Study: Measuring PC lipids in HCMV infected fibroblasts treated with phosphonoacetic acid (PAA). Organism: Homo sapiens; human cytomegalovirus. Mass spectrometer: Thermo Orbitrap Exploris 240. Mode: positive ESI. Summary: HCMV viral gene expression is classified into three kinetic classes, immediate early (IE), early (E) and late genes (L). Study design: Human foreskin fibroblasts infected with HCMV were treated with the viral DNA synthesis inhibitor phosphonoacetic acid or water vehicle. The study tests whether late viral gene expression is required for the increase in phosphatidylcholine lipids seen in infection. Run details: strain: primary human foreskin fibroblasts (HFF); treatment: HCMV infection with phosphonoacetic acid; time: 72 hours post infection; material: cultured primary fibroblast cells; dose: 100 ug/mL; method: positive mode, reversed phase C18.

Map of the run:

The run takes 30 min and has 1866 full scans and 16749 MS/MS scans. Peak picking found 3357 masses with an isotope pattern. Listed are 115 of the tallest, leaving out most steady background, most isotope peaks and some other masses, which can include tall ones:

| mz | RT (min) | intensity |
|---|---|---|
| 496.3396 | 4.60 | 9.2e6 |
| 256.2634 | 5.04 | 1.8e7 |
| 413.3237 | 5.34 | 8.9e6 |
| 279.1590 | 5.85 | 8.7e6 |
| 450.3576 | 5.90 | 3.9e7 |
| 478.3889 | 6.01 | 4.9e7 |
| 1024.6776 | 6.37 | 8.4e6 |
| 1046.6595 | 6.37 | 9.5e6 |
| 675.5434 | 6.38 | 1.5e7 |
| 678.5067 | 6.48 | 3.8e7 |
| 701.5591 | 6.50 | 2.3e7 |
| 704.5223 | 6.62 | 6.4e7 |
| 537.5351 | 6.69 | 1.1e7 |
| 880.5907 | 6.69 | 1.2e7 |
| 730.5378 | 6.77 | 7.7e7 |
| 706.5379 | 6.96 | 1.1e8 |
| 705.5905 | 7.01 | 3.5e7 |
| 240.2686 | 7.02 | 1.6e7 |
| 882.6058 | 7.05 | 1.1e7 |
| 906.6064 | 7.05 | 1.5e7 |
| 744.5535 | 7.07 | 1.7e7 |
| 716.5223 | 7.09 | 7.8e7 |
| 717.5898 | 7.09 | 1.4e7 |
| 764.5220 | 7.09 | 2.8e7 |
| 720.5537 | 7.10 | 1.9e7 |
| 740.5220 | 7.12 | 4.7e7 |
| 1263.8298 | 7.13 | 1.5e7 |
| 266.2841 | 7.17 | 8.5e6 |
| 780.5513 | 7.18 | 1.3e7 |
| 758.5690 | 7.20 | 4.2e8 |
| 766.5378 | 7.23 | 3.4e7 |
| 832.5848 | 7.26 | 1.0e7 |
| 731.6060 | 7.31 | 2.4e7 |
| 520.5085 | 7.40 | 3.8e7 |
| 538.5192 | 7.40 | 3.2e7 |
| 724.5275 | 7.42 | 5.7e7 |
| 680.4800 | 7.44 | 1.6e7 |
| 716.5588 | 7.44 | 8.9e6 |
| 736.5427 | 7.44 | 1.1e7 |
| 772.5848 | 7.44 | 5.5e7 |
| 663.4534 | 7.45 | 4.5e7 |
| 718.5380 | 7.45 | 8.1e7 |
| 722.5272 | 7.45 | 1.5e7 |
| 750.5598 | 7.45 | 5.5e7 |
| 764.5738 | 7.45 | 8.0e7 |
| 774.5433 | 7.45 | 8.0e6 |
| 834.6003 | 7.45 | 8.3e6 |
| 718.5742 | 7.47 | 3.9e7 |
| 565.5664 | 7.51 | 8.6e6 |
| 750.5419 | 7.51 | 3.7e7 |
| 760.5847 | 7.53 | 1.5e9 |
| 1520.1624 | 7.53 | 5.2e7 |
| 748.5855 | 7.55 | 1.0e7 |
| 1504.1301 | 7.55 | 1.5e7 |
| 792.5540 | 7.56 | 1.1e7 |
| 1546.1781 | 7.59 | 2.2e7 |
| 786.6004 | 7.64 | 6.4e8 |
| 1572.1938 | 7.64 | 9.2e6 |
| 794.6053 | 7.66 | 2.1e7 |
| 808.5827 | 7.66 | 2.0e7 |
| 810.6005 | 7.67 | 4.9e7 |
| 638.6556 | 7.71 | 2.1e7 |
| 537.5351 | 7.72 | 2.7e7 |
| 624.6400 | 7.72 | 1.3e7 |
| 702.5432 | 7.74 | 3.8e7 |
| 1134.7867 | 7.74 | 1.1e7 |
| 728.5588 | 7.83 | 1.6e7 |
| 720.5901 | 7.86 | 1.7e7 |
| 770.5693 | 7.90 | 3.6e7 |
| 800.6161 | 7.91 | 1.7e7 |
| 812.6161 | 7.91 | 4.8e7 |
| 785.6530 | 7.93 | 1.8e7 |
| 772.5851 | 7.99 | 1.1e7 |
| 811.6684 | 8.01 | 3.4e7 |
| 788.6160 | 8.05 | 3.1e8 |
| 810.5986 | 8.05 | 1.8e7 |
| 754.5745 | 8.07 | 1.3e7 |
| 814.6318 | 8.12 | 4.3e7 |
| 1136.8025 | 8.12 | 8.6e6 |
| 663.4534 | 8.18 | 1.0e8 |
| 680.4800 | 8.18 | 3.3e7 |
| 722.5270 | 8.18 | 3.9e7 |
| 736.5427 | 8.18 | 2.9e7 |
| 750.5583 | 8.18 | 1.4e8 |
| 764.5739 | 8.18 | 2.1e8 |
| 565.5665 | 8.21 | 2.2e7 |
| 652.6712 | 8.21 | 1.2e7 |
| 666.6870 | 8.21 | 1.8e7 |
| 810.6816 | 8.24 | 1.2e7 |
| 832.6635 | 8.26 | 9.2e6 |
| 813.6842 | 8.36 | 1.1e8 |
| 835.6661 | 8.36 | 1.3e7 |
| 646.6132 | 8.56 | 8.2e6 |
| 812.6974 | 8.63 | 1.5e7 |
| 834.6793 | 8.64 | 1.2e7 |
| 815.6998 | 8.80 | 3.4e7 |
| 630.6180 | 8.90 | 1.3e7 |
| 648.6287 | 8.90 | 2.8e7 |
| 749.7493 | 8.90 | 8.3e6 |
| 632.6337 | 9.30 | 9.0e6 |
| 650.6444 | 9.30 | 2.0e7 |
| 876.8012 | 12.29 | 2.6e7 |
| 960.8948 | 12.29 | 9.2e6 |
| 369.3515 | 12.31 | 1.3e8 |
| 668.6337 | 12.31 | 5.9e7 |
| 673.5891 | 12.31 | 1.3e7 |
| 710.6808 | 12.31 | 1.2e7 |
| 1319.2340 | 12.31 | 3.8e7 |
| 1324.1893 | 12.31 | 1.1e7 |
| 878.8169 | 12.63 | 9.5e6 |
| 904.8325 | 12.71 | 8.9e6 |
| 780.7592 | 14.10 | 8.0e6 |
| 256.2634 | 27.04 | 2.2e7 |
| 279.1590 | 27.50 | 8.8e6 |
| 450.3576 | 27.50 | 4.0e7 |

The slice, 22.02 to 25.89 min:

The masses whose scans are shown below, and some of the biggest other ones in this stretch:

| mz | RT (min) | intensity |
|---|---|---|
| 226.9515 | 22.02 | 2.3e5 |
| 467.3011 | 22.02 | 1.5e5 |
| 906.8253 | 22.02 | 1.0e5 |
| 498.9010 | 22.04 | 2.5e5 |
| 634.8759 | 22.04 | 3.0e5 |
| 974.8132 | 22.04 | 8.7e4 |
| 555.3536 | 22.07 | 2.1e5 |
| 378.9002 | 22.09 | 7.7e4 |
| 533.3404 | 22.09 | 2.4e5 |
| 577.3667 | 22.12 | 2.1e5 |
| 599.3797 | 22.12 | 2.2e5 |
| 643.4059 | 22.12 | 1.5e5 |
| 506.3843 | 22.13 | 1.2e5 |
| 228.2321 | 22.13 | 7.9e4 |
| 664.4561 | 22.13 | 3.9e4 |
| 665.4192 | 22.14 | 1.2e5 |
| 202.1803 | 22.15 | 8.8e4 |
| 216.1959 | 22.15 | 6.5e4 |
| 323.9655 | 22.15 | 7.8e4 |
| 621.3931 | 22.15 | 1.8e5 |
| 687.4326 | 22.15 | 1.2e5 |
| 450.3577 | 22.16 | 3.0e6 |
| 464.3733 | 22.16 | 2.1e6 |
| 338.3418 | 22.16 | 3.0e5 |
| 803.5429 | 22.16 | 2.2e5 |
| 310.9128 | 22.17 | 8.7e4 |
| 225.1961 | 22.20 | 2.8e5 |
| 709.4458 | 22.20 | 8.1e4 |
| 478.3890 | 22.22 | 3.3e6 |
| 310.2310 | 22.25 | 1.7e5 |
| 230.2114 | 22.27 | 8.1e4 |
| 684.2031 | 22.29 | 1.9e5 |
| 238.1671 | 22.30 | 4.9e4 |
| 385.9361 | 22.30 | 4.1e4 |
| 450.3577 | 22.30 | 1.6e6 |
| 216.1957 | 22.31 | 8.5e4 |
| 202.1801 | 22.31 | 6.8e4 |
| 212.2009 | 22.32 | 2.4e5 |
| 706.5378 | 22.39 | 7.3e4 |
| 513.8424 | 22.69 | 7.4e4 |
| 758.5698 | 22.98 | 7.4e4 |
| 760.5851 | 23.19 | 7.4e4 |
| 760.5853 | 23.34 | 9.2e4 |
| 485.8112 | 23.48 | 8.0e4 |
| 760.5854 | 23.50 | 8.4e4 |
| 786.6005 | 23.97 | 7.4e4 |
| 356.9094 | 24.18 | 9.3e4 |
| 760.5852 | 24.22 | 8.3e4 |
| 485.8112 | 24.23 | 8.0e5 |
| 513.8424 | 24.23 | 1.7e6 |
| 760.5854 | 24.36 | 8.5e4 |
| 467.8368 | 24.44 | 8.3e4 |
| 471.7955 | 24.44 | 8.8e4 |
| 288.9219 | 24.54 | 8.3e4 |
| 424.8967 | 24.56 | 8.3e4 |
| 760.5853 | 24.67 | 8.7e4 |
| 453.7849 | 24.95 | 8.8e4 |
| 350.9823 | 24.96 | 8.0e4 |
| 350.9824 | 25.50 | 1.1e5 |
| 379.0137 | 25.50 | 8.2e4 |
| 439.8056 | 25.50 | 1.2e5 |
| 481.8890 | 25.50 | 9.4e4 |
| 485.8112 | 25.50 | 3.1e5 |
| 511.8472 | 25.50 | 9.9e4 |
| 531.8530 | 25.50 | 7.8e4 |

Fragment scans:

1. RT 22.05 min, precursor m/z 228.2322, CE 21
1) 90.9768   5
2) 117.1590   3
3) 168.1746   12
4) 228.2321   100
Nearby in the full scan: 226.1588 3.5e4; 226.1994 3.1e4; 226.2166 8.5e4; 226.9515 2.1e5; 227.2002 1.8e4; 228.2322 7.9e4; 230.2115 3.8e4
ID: Ion formula C14H30NO+; adduct and structure open.

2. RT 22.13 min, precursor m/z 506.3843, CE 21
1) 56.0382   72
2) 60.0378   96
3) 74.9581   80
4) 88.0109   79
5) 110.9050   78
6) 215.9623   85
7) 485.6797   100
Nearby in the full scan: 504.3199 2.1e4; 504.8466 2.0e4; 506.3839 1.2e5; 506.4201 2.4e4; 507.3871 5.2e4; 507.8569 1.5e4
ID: Tentative composition C30H52NO5+. A better scan would help confirm this. Some main peaks are unassigned, so the spectrum may be mixed.

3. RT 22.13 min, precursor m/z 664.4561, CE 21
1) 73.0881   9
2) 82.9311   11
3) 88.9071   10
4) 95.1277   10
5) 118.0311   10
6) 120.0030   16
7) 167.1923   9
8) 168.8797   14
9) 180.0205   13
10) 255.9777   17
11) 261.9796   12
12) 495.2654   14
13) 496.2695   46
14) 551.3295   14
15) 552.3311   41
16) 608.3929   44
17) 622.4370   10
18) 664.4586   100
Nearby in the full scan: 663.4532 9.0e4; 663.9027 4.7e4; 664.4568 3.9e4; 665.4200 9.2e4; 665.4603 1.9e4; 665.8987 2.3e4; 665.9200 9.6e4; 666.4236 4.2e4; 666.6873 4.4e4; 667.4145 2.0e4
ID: Tentative composition C42H64O4P+. What was isolated is the M+1 isotope of that ion. The spectrum may be mixed.

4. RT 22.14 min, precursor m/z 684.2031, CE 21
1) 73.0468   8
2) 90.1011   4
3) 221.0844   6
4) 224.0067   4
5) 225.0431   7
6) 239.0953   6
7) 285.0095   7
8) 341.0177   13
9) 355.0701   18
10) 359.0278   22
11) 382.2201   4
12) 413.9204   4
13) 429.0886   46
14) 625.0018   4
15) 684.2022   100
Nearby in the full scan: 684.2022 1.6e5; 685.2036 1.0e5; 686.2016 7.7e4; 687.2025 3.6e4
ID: Reads as siloxane background ion.

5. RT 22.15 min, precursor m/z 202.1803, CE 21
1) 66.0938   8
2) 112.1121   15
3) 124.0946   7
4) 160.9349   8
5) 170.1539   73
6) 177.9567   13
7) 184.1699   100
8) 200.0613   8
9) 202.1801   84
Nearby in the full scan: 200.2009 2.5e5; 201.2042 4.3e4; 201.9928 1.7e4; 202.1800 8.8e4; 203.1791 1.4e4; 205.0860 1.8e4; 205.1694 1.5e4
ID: Peaks explained: 184.1699 C11H22NO+, 170.1539 C10H20NO+, 112.1121 C7H14N+. Ion C11H24NO2+, likely [M+H]+ of C11H23NO2; structure open.
Ranked candidates for C11H23NO2 [M+H]+:
- 11-aminoundecanoicacid, NCCCCCCCCCCC(=O)O, p=11%
- something else, p=89%

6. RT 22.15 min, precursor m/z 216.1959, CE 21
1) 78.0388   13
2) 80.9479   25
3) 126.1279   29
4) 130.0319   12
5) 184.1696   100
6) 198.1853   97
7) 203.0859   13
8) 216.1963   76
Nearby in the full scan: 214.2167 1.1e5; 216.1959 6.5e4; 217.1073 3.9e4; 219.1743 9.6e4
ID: Peaks explained: 198.1853 C12H24NO+, 184.1696 C11H22NO+, 126.1279 C8H16N+. Ion C12H26NO2+, likely [M+H]+ of C12H25NO2; structure open.

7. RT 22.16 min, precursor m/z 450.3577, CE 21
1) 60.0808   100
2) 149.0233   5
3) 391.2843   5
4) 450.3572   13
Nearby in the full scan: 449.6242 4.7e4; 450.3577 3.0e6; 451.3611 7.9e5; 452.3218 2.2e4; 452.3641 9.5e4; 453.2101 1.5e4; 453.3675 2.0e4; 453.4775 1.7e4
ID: Fragments: 391.2843 C24H39O4+, 149.0233 C8H5O3+, 60.0808 C3H10N+. Ion formula C27H48NO4+; adduct and structure open.

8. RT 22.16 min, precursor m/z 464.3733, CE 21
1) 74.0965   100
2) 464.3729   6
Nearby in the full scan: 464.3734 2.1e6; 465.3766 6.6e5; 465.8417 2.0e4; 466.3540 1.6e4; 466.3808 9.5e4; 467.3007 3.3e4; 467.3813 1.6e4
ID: Tentative composition C28H50NO4+.

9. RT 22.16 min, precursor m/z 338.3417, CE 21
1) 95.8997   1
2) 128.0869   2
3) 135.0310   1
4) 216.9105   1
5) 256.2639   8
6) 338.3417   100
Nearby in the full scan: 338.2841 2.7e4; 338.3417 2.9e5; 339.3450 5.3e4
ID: Tentative composition C22H44NO+.
Ranked candidates for C22H43NO [M+H]+:
- N-cyclohexylhexadecanamide, CCCCCCCCCCCCCCCC(=O)NC1CCCCC1, p=14%
- something else, p=86%

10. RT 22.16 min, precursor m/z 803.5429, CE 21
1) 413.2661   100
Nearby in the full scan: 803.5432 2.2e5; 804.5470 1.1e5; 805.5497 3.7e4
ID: Tentative composition C48H76NaO8+. Class: Steroids and steroid derivatives.

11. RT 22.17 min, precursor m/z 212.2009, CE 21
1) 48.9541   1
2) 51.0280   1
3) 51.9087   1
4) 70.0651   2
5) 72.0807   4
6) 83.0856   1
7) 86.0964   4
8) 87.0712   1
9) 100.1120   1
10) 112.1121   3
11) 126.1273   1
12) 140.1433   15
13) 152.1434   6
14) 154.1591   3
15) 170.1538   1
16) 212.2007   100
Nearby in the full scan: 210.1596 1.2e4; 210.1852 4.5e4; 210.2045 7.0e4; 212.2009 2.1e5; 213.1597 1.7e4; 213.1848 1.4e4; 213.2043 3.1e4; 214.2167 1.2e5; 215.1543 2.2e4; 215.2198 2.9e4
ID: Assigned product ions: 152.1434 C10H18N+, 140.1433 C9H18N+, 72.0807 C4H10N+. Ion formula C13H26NO+; adduct and structure open.

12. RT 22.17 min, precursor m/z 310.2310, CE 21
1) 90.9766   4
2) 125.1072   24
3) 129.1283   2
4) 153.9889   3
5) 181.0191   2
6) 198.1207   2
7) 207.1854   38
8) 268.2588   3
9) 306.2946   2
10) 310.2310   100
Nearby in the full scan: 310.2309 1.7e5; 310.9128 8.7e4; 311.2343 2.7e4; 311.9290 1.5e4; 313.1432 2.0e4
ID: Tentatively N,N'-dicyclohexylthiomorpholine-4-carboximidamide, C1CCC(N=C(NC2CCCCC2)N2CCSCC2)CC1 (C17H31N3S, [M+H]+). A better scan would help confirm this.
Ranked candidates for C17H31N3S [M+H]+:
- N,N'-dicyclohexylthiomorpholine-4-carboximidamide, C1CCC(N=C(NC2CCCCC2)N2CCSCC2)CC1, p=52%
- something else, p=48%

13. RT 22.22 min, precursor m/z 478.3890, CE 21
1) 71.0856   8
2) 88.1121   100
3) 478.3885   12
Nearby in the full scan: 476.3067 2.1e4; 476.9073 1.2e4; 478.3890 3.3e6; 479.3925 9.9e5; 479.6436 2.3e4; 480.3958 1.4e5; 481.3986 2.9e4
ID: Tentative composition C29H52NO4+.

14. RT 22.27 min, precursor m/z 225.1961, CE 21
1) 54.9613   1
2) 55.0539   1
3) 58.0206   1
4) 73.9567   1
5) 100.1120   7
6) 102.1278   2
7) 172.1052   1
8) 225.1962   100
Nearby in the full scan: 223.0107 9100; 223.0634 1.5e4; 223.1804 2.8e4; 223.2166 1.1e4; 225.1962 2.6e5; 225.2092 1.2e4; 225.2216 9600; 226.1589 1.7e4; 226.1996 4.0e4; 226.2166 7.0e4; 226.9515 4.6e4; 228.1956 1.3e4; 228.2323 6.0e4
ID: Assigned ions: 102.1278 C6H16N+, 100.1120 C6H14N+. Ion C13H25N2O+, likely [M+H]+ of C13H24N2O; structure open.

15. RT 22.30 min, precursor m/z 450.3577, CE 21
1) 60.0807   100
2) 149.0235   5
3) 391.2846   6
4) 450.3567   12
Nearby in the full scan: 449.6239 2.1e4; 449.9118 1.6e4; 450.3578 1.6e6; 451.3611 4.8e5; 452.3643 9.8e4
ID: Fragments: 391.2846 C24H39O4+, 149.0235 C8H5O3+, 60.0807 C3H10N+. Ion formula C27H48NO4+; adduct and structure open.

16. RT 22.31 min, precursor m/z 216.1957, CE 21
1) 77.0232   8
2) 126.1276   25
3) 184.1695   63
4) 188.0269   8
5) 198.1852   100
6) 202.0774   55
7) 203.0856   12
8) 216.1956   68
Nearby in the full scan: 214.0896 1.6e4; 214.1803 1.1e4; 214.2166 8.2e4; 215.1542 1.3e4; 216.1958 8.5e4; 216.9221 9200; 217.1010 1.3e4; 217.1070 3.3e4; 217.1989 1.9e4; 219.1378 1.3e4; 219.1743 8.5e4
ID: Fragments: 198.1852 C12H24NO+, 184.1695 C11H22NO+, 126.1276 C8H16N+. Ion formula C12H26NO2+; adduct and structure open.

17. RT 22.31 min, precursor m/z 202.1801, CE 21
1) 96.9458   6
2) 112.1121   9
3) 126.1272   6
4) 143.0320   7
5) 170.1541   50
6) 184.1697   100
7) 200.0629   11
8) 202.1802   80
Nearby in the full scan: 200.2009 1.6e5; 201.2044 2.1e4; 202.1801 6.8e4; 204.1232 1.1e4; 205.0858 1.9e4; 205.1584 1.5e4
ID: Peaks explained: 184.1697 C11H22NO+, 170.1541 C10H20NO+. Ion C11H24NO2+, likely [M+H]+ of C11H23NO2; structure open.
Ranked candidates for C11H23NO2 [M+H]+:
- 11-aminoundecanoicacid, NCCCCCCCCCCC(=O)O, p=11%
- something else, p=89%

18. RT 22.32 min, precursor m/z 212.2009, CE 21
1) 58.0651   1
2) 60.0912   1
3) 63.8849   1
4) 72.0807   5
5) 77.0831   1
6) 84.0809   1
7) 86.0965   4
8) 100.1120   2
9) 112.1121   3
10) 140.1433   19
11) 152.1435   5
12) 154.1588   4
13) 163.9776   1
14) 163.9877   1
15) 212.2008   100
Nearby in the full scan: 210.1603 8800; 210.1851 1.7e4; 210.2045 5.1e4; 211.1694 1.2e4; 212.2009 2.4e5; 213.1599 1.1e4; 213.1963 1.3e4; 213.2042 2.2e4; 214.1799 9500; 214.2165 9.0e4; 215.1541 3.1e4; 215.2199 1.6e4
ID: Assigned ions: 152.1435 C10H18N+, 140.1433 C9H18N+, 72.0807 C4H10N+. Ion formula C13H26NO+; adduct and structure open.

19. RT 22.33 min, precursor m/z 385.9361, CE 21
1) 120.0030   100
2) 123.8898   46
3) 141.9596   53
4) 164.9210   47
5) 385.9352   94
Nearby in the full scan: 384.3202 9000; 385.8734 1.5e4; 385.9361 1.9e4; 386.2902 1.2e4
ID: Reads as inorganic or metal-containing ion. The spectrum may be mixed.

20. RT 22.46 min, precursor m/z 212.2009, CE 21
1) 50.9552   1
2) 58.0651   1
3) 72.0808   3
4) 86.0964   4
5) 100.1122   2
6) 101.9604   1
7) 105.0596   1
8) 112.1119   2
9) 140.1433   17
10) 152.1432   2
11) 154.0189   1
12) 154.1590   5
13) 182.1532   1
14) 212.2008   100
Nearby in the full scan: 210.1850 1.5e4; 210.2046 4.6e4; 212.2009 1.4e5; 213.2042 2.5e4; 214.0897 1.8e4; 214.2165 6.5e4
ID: Assigned product ions: 154.1590 C10H20N+, 140.1433 C9H18N+, 86.0964 C5H12N+. Ion formula C13H26NO+; adduct and structure open.

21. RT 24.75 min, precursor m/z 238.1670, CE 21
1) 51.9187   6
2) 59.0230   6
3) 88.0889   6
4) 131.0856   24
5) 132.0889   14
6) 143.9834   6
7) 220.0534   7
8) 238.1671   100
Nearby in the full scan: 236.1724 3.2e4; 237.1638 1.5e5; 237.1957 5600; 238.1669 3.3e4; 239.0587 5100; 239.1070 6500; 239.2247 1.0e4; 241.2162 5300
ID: Ion formula C18H21+; adduct and structure open. What was isolated is the M+1 isotope of that ion.

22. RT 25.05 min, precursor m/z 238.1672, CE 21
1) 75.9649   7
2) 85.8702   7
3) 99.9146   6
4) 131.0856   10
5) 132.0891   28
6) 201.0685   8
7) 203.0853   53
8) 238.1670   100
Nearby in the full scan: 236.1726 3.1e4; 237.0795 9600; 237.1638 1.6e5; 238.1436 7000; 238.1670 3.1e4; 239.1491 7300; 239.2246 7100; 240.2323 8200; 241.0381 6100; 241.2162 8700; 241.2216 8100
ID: Ion formula C18H21+; adduct and structure open. What was isolated is the M+1 isotope of that ion.

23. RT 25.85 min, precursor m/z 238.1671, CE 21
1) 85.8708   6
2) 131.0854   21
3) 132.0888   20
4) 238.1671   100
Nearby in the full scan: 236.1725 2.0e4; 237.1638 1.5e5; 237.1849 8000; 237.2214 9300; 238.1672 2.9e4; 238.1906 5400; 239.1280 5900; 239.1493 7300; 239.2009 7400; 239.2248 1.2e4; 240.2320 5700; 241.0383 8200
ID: Ion formula C18H21+; adduct and structure open. What was isolated is the M+1 isotope of that ion.

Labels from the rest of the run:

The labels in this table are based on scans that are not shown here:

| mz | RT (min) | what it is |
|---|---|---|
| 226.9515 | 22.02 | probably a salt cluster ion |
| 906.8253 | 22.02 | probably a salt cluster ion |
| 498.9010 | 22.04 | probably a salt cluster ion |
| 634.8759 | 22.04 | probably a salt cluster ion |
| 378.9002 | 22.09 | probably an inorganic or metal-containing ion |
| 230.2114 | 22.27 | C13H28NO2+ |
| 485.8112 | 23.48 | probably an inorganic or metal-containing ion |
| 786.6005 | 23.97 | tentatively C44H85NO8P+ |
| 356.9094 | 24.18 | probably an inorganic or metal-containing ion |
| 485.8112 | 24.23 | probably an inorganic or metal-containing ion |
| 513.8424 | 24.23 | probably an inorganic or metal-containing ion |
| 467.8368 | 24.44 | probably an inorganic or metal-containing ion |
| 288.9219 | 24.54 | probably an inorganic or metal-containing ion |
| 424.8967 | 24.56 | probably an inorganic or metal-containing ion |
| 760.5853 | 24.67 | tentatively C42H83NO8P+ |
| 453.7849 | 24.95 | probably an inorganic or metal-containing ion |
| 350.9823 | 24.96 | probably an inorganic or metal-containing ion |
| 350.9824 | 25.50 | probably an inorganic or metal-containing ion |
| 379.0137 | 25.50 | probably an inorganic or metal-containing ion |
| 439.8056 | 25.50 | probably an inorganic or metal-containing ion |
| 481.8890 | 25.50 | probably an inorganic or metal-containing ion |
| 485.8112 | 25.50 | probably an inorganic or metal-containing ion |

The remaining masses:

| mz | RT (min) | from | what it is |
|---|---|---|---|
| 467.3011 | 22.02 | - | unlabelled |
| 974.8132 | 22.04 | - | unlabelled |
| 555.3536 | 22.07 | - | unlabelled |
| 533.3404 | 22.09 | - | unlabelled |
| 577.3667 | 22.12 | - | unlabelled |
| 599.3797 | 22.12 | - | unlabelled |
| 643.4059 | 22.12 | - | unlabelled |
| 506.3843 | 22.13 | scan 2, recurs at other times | tentatively C30H52NO5+ (the spectrum may be mixed) (perhaps background, or a peak's tail) |
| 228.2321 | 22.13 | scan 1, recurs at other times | C14H30NO+ (perhaps background, or a peak's tail) |
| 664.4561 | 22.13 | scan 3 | perhaps an isotope peak of C42H64O4P+ |
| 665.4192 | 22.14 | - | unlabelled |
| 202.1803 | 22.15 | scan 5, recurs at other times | probably C11H23NO2 [M+H]+ (perhaps background, or a peak's tail) |
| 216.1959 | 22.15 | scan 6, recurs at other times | probably C12H25NO2 [M+H]+ (perhaps background, or a peak's tail) |
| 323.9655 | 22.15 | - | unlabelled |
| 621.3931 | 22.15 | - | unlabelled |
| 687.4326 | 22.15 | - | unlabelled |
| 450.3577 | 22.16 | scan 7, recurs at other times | C27H48NO4+ (perhaps background, or a peak's tail) |
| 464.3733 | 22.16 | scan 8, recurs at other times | tentatively C28H50NO4+ (perhaps background, or a peak's tail) |
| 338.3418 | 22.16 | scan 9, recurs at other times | tentatively C22H44NO+ (perhaps background, or a peak's tail) |
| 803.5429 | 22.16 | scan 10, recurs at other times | tentatively C48H76NaO8+ (perhaps background, or a peak's tail) |
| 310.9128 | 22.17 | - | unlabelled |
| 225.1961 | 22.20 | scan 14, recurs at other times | probably C13H24N2O [M+H]+ (perhaps background, or a peak's tail) |
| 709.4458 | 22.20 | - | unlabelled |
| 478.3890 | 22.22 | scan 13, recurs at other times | tentatively C29H52NO4+ (perhaps background, or a peak's tail) |
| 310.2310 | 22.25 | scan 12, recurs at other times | tentatively N,N'-dicyclohexylthiomorpholine-4-carboximidamide, C17H31N3S [M+H]+ (perhaps background, or a peak's tail) |
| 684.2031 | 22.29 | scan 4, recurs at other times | probably a siloxane background ion (perhaps background, or a peak's tail) |
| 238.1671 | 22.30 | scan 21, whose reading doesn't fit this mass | unlabelled |
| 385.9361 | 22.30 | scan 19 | probably an inorganic or metal-containing ion |
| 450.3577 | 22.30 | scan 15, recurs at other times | C27H48NO4+ (perhaps background, or a peak's tail) |
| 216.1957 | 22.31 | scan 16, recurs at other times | C12H26NO2+ (perhaps background, or a peak's tail) |
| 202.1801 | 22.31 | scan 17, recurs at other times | probably C11H23NO2 [M+H]+ (perhaps background, or a peak's tail) |
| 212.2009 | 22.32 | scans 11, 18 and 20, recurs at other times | C13H26NO+ (perhaps background, or a peak's tail) |
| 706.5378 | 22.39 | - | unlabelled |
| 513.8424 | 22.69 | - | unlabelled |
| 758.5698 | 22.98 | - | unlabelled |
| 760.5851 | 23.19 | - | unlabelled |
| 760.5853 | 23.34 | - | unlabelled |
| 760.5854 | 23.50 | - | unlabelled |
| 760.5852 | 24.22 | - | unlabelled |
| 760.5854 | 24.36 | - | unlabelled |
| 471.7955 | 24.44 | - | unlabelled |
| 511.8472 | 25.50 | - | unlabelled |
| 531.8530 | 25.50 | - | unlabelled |